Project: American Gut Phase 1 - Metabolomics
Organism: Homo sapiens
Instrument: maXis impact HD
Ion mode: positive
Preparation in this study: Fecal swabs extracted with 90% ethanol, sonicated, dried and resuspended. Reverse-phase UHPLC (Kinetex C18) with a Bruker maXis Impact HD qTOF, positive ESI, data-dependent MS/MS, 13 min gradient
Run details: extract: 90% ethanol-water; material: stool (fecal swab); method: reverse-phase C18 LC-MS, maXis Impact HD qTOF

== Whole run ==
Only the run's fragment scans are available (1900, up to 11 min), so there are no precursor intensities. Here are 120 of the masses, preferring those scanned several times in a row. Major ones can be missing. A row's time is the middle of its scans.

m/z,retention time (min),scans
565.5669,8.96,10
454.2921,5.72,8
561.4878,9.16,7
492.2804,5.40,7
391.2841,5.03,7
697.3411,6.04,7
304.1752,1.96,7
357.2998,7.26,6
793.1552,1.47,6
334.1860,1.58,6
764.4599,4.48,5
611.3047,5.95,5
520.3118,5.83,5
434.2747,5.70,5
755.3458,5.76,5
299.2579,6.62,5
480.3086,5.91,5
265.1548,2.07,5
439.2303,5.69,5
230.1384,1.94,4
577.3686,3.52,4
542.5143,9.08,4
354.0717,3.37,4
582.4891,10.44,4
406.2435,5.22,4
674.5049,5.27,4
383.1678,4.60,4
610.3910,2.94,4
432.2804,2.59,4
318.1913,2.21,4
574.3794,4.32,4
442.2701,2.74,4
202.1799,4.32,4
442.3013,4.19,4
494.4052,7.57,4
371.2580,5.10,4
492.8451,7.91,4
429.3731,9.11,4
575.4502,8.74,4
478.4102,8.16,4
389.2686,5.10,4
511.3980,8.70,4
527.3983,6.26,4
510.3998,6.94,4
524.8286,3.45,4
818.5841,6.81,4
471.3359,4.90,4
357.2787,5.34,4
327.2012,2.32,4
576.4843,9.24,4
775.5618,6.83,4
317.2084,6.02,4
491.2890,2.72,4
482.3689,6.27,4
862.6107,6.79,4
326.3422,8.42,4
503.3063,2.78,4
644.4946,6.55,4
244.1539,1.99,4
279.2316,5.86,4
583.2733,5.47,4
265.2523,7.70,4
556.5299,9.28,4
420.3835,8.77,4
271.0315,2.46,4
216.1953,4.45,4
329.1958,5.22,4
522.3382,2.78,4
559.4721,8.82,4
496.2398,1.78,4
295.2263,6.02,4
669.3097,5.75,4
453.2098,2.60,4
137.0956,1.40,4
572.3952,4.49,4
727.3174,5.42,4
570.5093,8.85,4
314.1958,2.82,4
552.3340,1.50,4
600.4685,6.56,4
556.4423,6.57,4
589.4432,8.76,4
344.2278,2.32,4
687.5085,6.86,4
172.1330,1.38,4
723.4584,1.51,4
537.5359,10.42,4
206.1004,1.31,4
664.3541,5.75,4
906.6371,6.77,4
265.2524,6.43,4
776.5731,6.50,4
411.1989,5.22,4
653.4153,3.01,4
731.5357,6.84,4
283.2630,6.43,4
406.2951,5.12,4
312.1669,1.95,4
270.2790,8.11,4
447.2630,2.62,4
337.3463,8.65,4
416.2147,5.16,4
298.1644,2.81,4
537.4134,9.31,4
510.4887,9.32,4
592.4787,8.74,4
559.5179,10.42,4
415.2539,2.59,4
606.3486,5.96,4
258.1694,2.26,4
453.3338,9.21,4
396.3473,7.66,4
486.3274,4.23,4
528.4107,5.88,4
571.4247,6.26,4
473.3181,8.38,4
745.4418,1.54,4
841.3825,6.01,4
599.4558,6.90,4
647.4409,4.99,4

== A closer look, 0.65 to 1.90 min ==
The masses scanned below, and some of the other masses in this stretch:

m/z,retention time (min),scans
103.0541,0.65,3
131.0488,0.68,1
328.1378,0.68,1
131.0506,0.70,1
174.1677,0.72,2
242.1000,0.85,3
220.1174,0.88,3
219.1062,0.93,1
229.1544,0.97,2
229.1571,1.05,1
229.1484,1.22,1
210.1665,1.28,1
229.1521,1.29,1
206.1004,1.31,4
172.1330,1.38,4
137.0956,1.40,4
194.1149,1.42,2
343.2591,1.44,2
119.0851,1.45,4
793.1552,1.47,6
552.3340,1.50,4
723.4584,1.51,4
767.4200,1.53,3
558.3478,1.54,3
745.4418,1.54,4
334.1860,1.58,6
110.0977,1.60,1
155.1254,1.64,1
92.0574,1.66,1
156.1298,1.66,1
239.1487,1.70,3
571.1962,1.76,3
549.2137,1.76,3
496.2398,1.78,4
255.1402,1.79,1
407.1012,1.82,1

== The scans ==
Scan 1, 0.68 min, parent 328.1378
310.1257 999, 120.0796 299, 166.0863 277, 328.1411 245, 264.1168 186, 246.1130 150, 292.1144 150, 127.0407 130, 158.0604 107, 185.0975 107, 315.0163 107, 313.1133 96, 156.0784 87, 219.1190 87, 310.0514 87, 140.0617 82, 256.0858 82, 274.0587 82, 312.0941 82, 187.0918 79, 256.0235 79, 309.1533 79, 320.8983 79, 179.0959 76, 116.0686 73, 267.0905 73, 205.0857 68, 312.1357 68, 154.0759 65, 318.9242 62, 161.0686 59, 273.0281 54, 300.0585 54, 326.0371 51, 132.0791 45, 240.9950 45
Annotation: Composition C15H22NO7+; not identified further. This scan alone may not settle the call.

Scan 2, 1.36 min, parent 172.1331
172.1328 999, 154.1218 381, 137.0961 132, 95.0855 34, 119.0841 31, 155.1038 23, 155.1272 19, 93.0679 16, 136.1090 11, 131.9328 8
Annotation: [M+H]+, C9H17NO2, C(C(=O)O)C1(CN)CCCCC1, gabapentin [level 2]. Belongs to Carboxylic acids and derivatives.
Peak assignments:
  95.0855 C7H11+ (C2H7NO2 lost)
  137.0961 C9H13O+ (H2O + NH3 lost)
  154.1218 C9H16NO+ (H2O lost)
  172.1328 C9H18NO2+ precursor

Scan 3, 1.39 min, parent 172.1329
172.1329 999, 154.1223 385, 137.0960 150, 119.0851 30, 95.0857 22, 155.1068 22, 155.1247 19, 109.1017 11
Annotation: Putatively gabapentin (C9H17NO2, [M+H]+): NCC1(CC(=O)O)CCCCC1. Compound class: Organic acids and derivatives > Carboxylic acids and derivatives.
Peak assignments:
  95.0857 C7H11+ (C2H7NO2 lost)
  109.1017 C8H13+ (CH5NO2 lost)
  119.0851 C9H11+ (2 H2O + NH3 lost)
  137.0960 C9H13O+ (H2O + NH3 lost)
  154.1223 C9H16NO+ (H2O lost)
  155.1068 C9H15O2+ (NH3 lost)
  172.1329 C9H18NO2+ precursor

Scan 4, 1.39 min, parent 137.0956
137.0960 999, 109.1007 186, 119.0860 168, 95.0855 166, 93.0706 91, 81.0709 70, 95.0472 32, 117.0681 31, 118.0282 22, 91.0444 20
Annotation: Composition C9H13O+; not identified further. May be an in-source fragment.
Peak assignments:
  93.0706 C7H9+ (C2H4O lost)
  95.0855 C7H11+ (C2H2O lost)
  109.1007 C8H13+ (CO lost)
  119.0860 C9H11+ (H2O lost)
  137.0960 C9H13O+ precursor

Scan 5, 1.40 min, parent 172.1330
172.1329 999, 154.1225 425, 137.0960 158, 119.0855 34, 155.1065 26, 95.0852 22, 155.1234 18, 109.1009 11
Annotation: gabapentin, C9H17NO2, [M+H]+, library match (level 2). SMILES NCC1(CC(=O)O)CCCCC1. Compound class: Organic acids and derivatives > Carboxylic acids and derivatives.
Peak assignments:
  95.0852 C7H11+ (C2H7NO2 lost)
  109.1009 C8H13+ (CH5NO2 lost)
  119.0855 C9H11+ (2 H2O + NH3 lost)
  137.0960 C9H13O+ (H2O + NH3 lost)
  154.1225 C9H16NO+ (H2O lost)
  155.1065 C9H15O2+ (NH3 lost)
  172.1329 C9H18NO2+ precursor

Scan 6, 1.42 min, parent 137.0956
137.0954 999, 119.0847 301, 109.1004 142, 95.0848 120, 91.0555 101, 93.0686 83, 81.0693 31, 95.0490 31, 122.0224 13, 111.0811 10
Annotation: Composition C9H13O+; not identified further. May be an in-source fragment.
Peak assignments:
  81.0693 C6H9+ (C3H4O lost)
  95.0490 C6H7O+ (C3H6 lost)
  95.0848 C7H11+ (C2H2O lost)
  109.1004 C8H13+ (CO lost)
  119.0847 C9H11+ (H2O lost)
  137.0954 C9H13O+ precursor

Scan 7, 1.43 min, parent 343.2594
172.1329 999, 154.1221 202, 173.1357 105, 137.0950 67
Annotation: Elutes with scan 2, and the two masses fit one molecule, C9H17NO2, as [M+H]+ there and [2M+H]+ here. That would make the ion C18H35N2O4+.
Peak assignments:
  137.0950 C9H13O+
  154.1221 C9H16NO+ (C9H19NO3 lost)
  172.1329 C9H18NO2+ (C9H17NO2 lost)

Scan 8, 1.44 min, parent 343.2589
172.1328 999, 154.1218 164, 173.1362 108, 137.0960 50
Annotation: Appears at about the same time as scan 2, and the two masses fit one molecule, C9H17NO2, as [M+H]+ there and [2M+H]+ here. So this ion is probably C18H35N2O4+.
Peak assignments:
  137.0960 C9H13O+
  154.1218 C9H16NO+ (C9H19NO3 lost)
  172.1328 C9H18NO2+ (C9H17NO2 lost)

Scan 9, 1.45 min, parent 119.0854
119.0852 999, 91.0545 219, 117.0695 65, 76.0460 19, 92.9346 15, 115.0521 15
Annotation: Composition C9H11+; not identified further.
Peak assignments:
  91.0545 C7H7+ (C2H4 lost)
  119.0852 C9H11+ precursor

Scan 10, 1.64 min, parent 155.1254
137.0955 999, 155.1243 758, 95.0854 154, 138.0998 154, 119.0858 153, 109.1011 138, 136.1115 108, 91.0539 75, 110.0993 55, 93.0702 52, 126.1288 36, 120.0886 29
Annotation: Ion formula probably C9H16NO+. What was isolated is the M+1 isotope of that ion.

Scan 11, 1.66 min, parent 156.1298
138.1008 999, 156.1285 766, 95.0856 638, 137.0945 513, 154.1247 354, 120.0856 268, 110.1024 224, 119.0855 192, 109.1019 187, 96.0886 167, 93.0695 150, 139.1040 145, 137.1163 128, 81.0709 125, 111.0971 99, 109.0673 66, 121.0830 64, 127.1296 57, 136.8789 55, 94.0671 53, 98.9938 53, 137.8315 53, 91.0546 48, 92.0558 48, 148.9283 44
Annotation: No confident formula. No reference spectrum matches.

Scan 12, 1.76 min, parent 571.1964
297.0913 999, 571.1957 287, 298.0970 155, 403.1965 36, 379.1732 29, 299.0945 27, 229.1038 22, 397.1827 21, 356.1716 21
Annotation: No confident formula. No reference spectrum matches.

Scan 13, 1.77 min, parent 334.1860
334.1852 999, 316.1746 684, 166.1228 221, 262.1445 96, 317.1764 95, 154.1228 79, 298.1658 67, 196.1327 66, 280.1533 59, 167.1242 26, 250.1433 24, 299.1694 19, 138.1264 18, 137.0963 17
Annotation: Ion C15H28NO7+, likely [M+H]+ of C15H27NO7; structure open.
Peak assignments:
  154.1228 C9H16NO+ (C6H12O6 lost)
  166.1228 C10H16NO+ (C5H12O6 lost)
  196.1327 C11H18NO2+ (C4H10O5 lost)
  280.1533 C15H22NO4+ (3 H2O lost)
  316.1746 C15H26NO6+ (H2O lost)
  334.1852 C15H28NO7+ precursor

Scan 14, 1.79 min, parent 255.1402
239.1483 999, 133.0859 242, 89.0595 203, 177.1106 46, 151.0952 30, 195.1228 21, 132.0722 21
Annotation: By mass alone: 89.0595 C4H9O2+. No confident formula. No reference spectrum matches.

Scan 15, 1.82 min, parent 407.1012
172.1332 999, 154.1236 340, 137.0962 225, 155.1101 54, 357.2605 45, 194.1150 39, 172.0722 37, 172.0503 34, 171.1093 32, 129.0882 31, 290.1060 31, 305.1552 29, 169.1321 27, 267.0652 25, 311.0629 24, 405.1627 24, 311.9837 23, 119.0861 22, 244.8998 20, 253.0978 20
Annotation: By mass alone: 172.1332 C9H18NO2+, 137.0962 C9H13O+. No confident formula. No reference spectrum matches.

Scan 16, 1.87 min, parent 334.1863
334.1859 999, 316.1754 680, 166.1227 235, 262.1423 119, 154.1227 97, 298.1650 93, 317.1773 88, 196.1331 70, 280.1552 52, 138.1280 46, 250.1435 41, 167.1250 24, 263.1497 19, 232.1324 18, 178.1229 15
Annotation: Ion C15H28NO7+, likely [M+H]+ of C15H27NO7; structure open.
Peak assignments:
  138.1280 C9H16N+ (C6H12O7 lost)
  154.1227 C9H16NO+ (C6H12O6 lost)
  166.1227 C10H16NO+ (C5H12O6 lost)
  196.1331 C11H18NO2+ (C4H10O5 lost)
  250.1435 C14H20NO3+
  262.1423 C15H20NO3+
  298.1650 C15H24NO5+ (2 H2O lost)
  316.1754 C15H26NO6+ (H2O lost)
  334.1859 C15H28NO7+ precursor

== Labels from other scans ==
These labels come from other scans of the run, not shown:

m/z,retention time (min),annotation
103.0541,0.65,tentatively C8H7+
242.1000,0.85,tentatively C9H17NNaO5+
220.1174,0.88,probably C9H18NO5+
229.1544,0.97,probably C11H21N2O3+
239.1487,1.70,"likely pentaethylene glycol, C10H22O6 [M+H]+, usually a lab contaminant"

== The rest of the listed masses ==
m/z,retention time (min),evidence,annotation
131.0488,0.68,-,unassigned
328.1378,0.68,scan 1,probably C15H22NO7+
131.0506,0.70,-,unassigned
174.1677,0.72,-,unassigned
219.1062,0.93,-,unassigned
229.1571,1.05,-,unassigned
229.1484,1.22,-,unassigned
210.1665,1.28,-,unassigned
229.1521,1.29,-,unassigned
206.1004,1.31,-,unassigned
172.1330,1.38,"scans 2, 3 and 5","putatively gabapentin, C9H17NO2 [M+H]+"
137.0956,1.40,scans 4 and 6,C9H13O+
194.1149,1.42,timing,probably [M+Na]+ of the molecule that gives 172.1330 (putatively gabapentin)
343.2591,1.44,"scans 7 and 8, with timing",probably [2M+H]+ of the molecule that gives 172.1330 (putatively gabapentin)
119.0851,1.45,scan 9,C9H11+
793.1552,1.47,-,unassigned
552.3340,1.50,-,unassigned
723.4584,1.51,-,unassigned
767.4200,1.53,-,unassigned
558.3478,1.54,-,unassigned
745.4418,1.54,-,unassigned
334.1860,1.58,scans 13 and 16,probably C15H27NO7 [M+H]+
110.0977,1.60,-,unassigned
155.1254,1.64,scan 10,perhaps an isotope peak of C9H16NO+
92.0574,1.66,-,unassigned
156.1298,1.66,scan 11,unassigned
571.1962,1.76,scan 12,unassigned
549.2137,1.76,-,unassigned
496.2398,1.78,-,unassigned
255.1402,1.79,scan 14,unassigned
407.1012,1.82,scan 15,unassigned

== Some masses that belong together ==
- At 1.38 min, 3 masses probably come from one molecule, putatively gabapentin (C9H17NO2): 172.1330 [M+H]+, 194.1149 [M+Na]+ and 343.2591 [2M+H]+.